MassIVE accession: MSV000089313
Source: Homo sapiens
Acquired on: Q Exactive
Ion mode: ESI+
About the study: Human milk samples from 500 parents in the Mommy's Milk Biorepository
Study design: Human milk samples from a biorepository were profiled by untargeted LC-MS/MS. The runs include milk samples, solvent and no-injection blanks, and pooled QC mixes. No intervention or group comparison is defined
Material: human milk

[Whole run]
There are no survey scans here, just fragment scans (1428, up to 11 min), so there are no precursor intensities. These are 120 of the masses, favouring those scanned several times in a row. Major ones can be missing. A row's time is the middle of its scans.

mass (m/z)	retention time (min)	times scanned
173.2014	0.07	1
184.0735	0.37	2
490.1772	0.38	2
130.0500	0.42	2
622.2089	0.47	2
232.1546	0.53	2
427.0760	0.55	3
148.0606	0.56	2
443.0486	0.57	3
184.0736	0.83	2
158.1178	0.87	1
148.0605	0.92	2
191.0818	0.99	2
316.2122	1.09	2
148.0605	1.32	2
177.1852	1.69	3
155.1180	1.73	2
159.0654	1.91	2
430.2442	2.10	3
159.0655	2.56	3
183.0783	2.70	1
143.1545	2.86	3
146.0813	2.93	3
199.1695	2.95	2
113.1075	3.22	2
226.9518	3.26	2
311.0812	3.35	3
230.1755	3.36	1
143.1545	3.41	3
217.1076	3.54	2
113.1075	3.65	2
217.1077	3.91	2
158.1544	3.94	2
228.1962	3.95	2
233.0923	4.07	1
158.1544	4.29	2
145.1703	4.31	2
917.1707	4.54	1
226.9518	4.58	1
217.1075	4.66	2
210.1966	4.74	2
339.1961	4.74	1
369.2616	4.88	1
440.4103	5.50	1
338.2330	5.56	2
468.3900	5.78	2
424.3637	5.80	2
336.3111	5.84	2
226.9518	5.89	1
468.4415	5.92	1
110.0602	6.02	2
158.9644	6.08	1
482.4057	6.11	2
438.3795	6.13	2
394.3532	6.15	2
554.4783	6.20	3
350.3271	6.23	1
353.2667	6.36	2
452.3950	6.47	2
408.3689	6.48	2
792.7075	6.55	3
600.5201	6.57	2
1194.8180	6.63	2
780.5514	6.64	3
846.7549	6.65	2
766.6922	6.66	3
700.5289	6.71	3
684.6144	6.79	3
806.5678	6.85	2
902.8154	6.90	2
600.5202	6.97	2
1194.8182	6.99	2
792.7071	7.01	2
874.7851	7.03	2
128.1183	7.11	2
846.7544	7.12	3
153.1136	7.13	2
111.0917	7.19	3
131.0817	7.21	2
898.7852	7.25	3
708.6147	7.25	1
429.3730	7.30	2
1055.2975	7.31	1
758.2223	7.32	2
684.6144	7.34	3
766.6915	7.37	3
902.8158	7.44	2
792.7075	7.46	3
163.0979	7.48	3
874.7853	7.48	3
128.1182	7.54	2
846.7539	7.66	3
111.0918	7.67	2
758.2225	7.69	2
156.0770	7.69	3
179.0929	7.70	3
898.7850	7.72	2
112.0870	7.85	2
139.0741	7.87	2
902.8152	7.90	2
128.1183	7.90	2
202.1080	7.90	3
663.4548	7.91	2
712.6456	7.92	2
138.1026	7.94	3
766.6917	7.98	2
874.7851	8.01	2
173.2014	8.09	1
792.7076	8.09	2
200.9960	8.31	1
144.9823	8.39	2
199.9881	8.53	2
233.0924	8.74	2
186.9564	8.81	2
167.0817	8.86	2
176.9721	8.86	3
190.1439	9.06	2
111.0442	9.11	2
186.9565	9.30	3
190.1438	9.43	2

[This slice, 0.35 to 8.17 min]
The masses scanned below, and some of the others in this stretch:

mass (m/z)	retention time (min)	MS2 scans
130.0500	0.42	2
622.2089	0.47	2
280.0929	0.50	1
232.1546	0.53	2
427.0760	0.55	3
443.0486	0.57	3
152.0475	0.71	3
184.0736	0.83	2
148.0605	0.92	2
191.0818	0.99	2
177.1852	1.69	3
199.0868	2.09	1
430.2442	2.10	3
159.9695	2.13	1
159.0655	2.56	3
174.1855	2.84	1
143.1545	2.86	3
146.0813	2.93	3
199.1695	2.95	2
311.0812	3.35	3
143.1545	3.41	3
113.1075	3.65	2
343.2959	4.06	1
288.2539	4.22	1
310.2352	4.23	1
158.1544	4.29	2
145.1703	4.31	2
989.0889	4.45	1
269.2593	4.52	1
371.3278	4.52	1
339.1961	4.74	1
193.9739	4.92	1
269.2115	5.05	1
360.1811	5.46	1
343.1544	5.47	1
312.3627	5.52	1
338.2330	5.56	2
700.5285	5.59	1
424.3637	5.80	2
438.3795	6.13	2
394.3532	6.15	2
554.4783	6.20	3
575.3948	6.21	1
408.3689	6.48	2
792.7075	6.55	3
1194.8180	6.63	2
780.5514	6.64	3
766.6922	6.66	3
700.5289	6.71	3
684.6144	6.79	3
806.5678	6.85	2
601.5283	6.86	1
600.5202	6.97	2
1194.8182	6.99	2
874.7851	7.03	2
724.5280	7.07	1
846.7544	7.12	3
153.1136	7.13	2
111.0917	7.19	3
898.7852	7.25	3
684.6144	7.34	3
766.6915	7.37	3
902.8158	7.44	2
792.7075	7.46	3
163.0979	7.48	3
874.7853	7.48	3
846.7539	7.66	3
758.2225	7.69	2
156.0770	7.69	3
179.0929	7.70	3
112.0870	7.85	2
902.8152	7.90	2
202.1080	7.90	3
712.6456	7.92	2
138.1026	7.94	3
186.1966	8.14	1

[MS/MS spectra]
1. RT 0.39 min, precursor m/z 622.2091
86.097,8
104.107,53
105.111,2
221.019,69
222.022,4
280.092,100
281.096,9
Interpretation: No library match. Formula: undetermined. Low-mass fragments fit 104.107 C5H14NO+, 86.097 C5H12N+. Commonly read as 104.107 (choline), though other structures fit.

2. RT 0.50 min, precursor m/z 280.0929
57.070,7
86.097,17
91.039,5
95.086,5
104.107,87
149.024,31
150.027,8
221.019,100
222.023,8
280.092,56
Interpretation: [M+Na]+ of C8H20NO6P, probably Glycero-3-phosphocholine, C[N+](C)(C)CCOP(=O)([O-])OCC(O)CO. Confidence 0.89. Class: Glycerophospholipids.
Chance of each structure for C8H20NO6P [M+Na]+: Glycero-3-phosphocholine, C[N+](C)(C)CCOP(=O)([O-])OCC(O)CO (89%) | beta-glycerylphosphocholine, C[N+](C)(C)CCOP(=O)([O-])OC(CO)CO (4%) | not listed (7%)
Annotated peaks: m/z 280.092 C8H20NNaO6P+ (precursor) | m/z 221.019 C5H11NaO6P+ from *CCOP(=O)([O-])OCC(O)CO | m/z 104.107 C5H14NO+ choline | m/z 95.086 C7H11+ | m/z 91.039 C3H7O3+ (loss of C5H13NNaO3P) | m/z 86.097 C5H12N+ (loss of C3H8NaO6P) | m/z 57.070 C4H9+

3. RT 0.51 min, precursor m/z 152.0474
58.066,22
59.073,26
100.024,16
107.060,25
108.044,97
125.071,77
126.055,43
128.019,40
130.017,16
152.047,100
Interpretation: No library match. Formula: undetermined. Low-mass fragments fit 108.044 C6H6NO+, 58.066 C3H8N+.

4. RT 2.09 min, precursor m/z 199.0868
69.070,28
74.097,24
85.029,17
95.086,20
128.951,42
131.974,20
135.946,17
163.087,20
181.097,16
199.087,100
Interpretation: Best ion formula, uncertain: C12H11N2O+. This scan alone may not settle the call.

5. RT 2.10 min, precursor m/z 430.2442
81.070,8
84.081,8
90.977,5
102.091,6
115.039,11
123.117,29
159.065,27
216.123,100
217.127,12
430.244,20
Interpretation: [M+H]+ of C21H35NO8, probably COC(=O)CCC(=O)OCCN1C(C)(C)CC(OC(=O)CCC(=O)OC)CC1(C)C. Confidence 0.78. Class: Carboxylic acids and derivatives.
Chance of each structure for C21H35NO8 [M+H]+: COC(=O)CCC(=O)OCCN1C(C)(C)CC(OC(=O)CCC(=O)OC)CC1(C)C (78%) | not listed (22%)
Annotated peaks: m/z 430.244 C21H36NO8+ (precursor) | m/z 216.123 C10H18NO4+ | m/z 159.065 C7H11O4+ from *CCOC(=O)CCC(=O)OC | m/z 123.117 C9H15+ | m/z 115.039 C5H7O3+ from *C(=O)CCC(=O)OC | m/z 102.091 C5H12NO+ | m/z 84.081 C5H10N+ tetrahydropyridinium (piperidine type) | m/z 81.070 C6H9+

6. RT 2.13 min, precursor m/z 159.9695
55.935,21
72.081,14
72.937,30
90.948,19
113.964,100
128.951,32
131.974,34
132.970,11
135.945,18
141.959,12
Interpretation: Likely inorganic or metal-containing ion. Confidence 0.80.

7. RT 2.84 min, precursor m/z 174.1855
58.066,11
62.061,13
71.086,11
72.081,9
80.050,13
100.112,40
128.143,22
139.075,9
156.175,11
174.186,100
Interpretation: C10H24NO+; most likely C10H23NO as [M+H]+. No structure assigned. Confidence 0.91.
Annotated peaks: m/z 174.186 C10H24NO+ (precursor) | m/z 156.175 C10H22N+ (loss of H2O) | m/z 128.143 C8H18N+ (loss of C2H6O) | m/z 100.112 C6H14N+ (loss of C4H10O) | m/z 72.081 C4H10N+ (loss of C6H14O) | m/z 71.086 C5H11+ (loss of C5H13NO) | m/z 62.061 C2H8NO+ (loss of C8H16) | m/z 58.066 C3H8N+ (loss of C7H16O)

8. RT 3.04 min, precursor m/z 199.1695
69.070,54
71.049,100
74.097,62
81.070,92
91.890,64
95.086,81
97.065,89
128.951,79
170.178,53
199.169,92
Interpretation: Ion formula C12H23O2+; adduct and structure open. Confidence 0.99.
Annotated peaks: m/z 199.169 C12H23O2+ (precursor) | m/z 97.065 C6H9O+ (loss of C6H14O) | m/z 95.086 C7H11+ (loss of C5H12O2) | m/z 81.070 C6H9+ (loss of C6H14O2) | m/z 71.049 C4H7O+ (loss of C8H16O) | m/z 69.070 C5H9+ (loss of C7H14O2)

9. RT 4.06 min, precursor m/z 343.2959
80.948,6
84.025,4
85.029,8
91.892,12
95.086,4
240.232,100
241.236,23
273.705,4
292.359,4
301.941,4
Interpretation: Ion formula C19H39N2O3+; adduct and structure open. Confidence 0.94. Class: Carboxylic acids and derivatives.
Annotated peaks: m/z 240.232 C15H30NO+ (loss of C4H9NO2) | m/z 95.086 C7H11+ | m/z 85.029 C4H5O2+

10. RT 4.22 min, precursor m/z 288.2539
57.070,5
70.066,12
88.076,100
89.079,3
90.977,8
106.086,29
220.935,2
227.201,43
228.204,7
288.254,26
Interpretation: Level 2: Lauryl diethanolamide | C16H33NO3 | [M+H]+ | CCCCCCCCCCCC(=O)N(CCO)CCO Chain isomers are possible. Compound class: Fatty Acyls.
Annotated peaks: m/z 288.254 C16H34NO3+ (precursor) | m/z 227.201 C14H27O2+ (loss of C2H7NO) | m/z 106.086 C4H12NO2+ (loss of C12H22O) | m/z 88.076 C4H10NO+ | m/z 70.066 C4H8N+ | m/z 57.070 C4H9+

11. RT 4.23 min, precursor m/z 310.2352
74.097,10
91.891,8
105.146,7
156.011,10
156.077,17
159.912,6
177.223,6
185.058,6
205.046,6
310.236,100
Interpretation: Appears at about the same time as scan 10, and the two masses fit one molecule, C16H33NO3, as [M+H]+ there and [M+Na]+ here. So this ion is probably C16H33NNaO3+.

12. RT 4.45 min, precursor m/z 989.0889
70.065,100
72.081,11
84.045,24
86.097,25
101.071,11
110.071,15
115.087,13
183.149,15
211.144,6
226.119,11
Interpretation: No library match. Formula: undetermined. Low-mass fragments fit 115.087 C5H11N2O+, 110.071 C5H8N3+, 101.071 C4H9N2O+, 86.097 C5H12N+, 84.045 C4H6NO+, 72.081 C4H10N+, 70.065 C4H8N+. Commonly read as 110.071 (histidine immonium), 86.097 (leucine or isoleucine immonium), 84.045 (glutamate or glutamine fragment), though other structures fit.

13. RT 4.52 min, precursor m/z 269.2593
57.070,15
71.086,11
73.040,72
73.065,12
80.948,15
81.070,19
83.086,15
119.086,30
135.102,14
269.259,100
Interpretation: Ion formula C16H33N2O+; adduct and structure open. Confidence 0.95.
Annotated peaks: m/z 269.259 C16H33N2O+ (precursor) | m/z 119.086 C9H11+ | m/z 83.086 C6H11+ (loss of C10H22N2O) | m/z 81.070 C6H9+ (loss of C10H24N2O) | m/z 73.065 C4H9O+ (loss of C12H24N2) | m/z 73.040 C2H5N2O+ (loss of C14H28) | m/z 71.086 C5H11+ (loss of C11H22N2O) | m/z 57.070 C4H9+

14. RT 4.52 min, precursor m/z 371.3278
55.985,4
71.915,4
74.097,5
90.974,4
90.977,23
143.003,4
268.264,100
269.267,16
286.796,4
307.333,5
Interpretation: Ion formula C21H43N2O3+; adduct and structure open. Confidence 0.99.
Annotated peaks: m/z 268.264 C17H34NO+ (loss of C4H9NO2) | m/z 74.097 C4H12N+

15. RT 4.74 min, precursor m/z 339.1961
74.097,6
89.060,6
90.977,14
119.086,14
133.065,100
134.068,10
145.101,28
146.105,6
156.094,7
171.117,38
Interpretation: Ion formula C22H27O3+; adduct and structure open. Confidence 0.98. Class: Benzene and substituted derivatives.
Annotated peaks: m/z 171.117 C13H15+ (loss of C9H12O3) | m/z 145.101 C11H13+ (loss of C11H14O3) | m/z 133.065 C9H9O+ | m/z 119.086 C9H11+

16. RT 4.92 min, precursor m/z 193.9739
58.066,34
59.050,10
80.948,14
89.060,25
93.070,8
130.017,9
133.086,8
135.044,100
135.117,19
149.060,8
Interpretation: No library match. Formula: undetermined.

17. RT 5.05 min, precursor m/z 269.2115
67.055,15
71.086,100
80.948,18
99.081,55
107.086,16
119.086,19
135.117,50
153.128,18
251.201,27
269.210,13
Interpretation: Ion formula C16H29O3+; adduct and structure open. Confidence 0.97.
Annotated peaks: m/z 269.210 C16H29O3+ (precursor) | m/z 251.201 C16H27O2+ (loss of H2O) | m/z 153.128 C10H17O+ (loss of C6H12O2) | m/z 135.117 C10H15+ (loss of C6H14O3) | m/z 119.086 C9H11+ | m/z 107.086 C8H11+ (loss of C8H18O3) | m/z 99.081 C6H11O+ (loss of C10H18O2) | m/z 71.086 C5H11+ (loss of C11H18O3) | m/z 67.055 C5H7+

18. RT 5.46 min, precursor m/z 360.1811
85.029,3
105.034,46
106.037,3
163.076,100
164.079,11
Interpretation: Ion formula C20H26NO5+; adduct and structure open. Confidence 0.92. Class: Benzene and substituted derivatives.
Annotated peaks: m/z 163.076 C10H11O2+ (loss of C10H15NO3) | m/z 105.034 C7H5O+

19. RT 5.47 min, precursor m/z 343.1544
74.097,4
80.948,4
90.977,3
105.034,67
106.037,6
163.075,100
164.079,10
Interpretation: [M+H]+ of C20H22O5; best candidate, uncertain: Di(propylene glycol) dibenzoate, CC(COCC(C)OC(=O)c1ccccc1)OC(=O)c1ccccc1. Confidence 0.60. Class: Benzene and substituted derivatives.
Chance of each structure for C20H22O5 [M+H]+: Di(propylene glycol) dibenzoate, CC(COCC(C)OC(=O)c1ccccc1)OC(=O)c1ccccc1 (60%) | 2-(2-benzoyloxypropoxy)propyl benzoate, CC(COC(=O)c1ccccc1)OCC(C)OC(=O)c1ccccc1 (11%) | 3-(3-benzoyloxypropoxy)propyl benzoate, O=C(OCCCOCCCOC(=O)c1ccccc1)c1ccccc1 (10%) | 2-(1-benzoyloxypropan-2-yloxy)propyl benzoate, CC(COC(=O)c1ccccc1)OC(C)COC(=O)c1ccccc1 (9%) | not listed (10%)
Annotated peaks: m/z 163.075 C10H11O2+ (loss of C10H12O3) | m/z 105.034 C7H5O+

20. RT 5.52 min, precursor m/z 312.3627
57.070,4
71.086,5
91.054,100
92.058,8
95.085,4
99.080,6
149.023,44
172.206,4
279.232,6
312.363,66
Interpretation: Best ion formula, uncertain: C21H46N+. This spectrum alone may not be enough to confirm it.

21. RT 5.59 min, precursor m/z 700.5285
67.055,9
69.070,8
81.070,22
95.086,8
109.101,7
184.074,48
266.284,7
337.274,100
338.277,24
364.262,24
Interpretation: C39H75NO7P+; most likely C39H74NO7P as [M+H]+. No structure assigned. Confidence 0.94. Class: Glycerophospholipids.
Annotated peaks: m/z 364.262 C18H39NO4P+ | m/z 337.274 C21H37O3+ | m/z 266.284 C18H36N+ | m/z 184.074 C5H15NO4P+ | m/z 109.101 C8H13+ | m/z 95.086 C7H11+ | m/z 81.070 C6H9+ | m/z 69.070 C5H9+ | m/z 67.055 C5H7+

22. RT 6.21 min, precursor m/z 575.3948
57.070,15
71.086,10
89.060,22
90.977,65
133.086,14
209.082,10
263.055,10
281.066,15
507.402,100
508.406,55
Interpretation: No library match. Formula: undetermined. Low-mass fragments fit 133.086 C6H13O3+, 89.060 C4H9O2+, 71.086 C5H11+, 57.070 C4H9+. Commonly read as 89.060 (polyethylene glycol unit), though other structures fit.

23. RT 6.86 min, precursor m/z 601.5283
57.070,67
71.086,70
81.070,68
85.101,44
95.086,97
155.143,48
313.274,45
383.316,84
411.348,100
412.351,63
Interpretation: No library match. Formula: undetermined. Low-mass fragments fit 155.143 C10H19O+, 95.086 C7H11+, 85.101 C6H13+, 81.070 C6H9+, 71.086 C5H11+, 57.070 C4H9+.

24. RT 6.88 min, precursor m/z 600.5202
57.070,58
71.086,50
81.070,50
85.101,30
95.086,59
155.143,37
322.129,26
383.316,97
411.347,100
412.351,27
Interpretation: Ion formula C35H70NO6+; adduct and structure open. Confidence 1.00. Class: Glycerolipids.
Annotated peaks: m/z 411.347 C25H47O4+ (loss of C10H23NO2) | m/z 383.316 C23H43O4+ | m/z 155.143 C10H19O+ | m/z 95.086 C7H11+ | m/z 85.101 C6H13+ | m/z 81.070 C6H9+ | m/z 71.086 C5H11+ | m/z 57.070 C4H9+

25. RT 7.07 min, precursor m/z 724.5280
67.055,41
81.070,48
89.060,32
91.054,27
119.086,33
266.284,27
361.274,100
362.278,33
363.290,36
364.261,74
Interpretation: Ion formula C41H75NO7P+; adduct and structure open. Confidence 1.00. Class: Glycerophospholipids.
Annotated peaks: m/z 364.261 C18H39NO4P+ | m/z 363.290 C23H39O3+ | m/z 361.274 C23H37O3+ | m/z 266.284 C18H36N+ | m/z 119.086 C9H11+ | m/z 91.054 C7H7+ | m/z 81.070 C6H9+ | m/z 67.055 C5H7+

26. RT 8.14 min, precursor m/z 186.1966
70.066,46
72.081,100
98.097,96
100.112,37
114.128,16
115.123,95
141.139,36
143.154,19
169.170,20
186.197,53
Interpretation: Ion formula C10H24N3+; adduct and structure open. Confidence 0.99.
Annotated peaks: m/z 186.197 C10H24N3+ (precursor) | m/z 169.170 C10H21N2+ (loss of NH3) | m/z 143.154 C8H19N2+ (loss of C2H5N) | m/z 141.139 C8H17N2+ (loss of C2H7N) | m/z 115.123 C6H15N2+ (loss of C4H9N) | m/z 114.128 C7H16N+ (loss of C3H8N2) | m/z 100.112 C6H14N+ (loss of C4H10N2) | m/z 98.097 C6H12N+ (loss of C4H12N2) | m/z 72.081 C4H10N+ (loss of C6H14N2) | m/z 70.066 C4H8N+ (loss of C6H16N2)

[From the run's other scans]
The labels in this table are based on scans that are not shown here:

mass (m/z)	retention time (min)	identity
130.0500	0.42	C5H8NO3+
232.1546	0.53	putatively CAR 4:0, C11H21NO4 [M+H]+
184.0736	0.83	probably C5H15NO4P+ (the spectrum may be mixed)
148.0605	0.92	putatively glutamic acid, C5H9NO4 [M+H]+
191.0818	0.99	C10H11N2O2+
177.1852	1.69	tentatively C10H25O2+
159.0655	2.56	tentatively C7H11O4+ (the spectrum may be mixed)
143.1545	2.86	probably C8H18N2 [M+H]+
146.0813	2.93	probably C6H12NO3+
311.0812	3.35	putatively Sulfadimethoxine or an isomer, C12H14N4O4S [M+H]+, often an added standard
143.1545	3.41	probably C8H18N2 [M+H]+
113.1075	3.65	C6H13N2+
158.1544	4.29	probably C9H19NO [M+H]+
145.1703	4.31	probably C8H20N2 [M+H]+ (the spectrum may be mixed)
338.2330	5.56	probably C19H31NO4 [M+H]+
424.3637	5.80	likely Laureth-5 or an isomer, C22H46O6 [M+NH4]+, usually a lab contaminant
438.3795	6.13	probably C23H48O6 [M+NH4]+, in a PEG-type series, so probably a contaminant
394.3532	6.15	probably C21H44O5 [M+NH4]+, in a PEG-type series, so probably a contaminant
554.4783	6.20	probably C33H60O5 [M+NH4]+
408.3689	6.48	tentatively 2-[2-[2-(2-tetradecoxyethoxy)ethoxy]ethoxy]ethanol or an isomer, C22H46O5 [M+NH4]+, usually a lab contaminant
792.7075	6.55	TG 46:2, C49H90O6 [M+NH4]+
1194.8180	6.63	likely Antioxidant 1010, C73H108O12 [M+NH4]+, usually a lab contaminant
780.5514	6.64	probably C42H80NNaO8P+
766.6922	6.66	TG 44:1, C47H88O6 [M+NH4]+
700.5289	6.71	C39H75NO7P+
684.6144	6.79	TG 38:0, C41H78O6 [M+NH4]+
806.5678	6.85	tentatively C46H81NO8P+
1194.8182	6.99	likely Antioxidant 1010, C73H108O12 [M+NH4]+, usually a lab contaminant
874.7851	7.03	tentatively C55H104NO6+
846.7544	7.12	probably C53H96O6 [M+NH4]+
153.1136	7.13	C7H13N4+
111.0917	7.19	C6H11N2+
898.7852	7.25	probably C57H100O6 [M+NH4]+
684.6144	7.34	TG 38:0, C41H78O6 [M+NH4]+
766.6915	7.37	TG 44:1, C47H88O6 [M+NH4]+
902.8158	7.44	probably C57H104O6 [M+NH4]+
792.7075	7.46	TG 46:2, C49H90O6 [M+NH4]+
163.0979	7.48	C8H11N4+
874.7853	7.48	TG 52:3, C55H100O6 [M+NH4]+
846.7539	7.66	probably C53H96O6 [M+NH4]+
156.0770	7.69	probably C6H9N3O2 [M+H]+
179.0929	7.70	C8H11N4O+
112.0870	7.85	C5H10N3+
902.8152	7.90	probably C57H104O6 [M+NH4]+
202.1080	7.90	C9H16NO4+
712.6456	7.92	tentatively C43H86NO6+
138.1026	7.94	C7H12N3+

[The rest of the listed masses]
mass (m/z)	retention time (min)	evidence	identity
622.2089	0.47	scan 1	unknown
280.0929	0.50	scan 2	likely Glycero-3-phosphocholine, C8H20NO6P [M+Na]+
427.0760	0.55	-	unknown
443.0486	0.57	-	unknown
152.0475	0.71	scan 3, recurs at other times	unknown (perhaps background, or a peak's tail)
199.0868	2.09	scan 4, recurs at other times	tentatively C12H11N2O+ (perhaps background, or a peak's tail)
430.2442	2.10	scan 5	likely COC(=O)CCC(=O)OCCN1C(C)(C)CC(OC(=O)CCC(=O)OC)CC1(C)C, C21H35NO8 [M+H]+, usually a lab contaminant
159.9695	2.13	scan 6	probably an inorganic or metal-containing ion
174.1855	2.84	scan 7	probably C10H23NO [M+H]+
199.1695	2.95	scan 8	C12H23O2+
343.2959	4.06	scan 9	C19H39N2O3+
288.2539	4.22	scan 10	putatively Lauryl diethanolamide or an isomer, C16H33NO3 [M+H]+, usually a lab contaminant
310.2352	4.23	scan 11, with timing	probably [M+Na]+ of the molecule that gives 288.2539 (putatively Lauryl diethanolamide or an isomer), usually a lab contaminant
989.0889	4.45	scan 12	unknown
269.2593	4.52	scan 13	C16H33N2O+
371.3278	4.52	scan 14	C21H43N2O3+
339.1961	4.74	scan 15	C22H27O3+
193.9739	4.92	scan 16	unknown
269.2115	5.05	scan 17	C16H29O3+
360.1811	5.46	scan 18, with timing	probably [M+NH4]+ of the molecule that gives 343.1544 (tentatively Di(propylene glycol) dibenzoate), usually a lab contaminant
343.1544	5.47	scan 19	tentatively Di(propylene glycol) dibenzoate, C20H22O5 [M+H]+, usually a lab contaminant
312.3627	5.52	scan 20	tentatively C21H46N+
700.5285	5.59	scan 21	probably C39H74NO7P [M+H]+
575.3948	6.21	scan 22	unknown
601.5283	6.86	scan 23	unknown
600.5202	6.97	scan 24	C35H70NO6+
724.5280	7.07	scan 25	C41H75NO7P+
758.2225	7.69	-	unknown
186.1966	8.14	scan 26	C10H24N3+

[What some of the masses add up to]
- At 4.22 min, 2 masses probably come from one molecule, putatively Lauryl diethanolamide or an isomer (C16H33NO3), usually a lab contaminant: 288.2539 [M+H]+ and 310.2352 [M+Na]+.
- At 5.47 min, 2 masses probably come from one molecule, tentatively Di(propylene glycol) dibenzoate (C20H22O5), usually a lab contaminant: 343.1544 [M+H]+ and 360.1811 [M+NH4]+.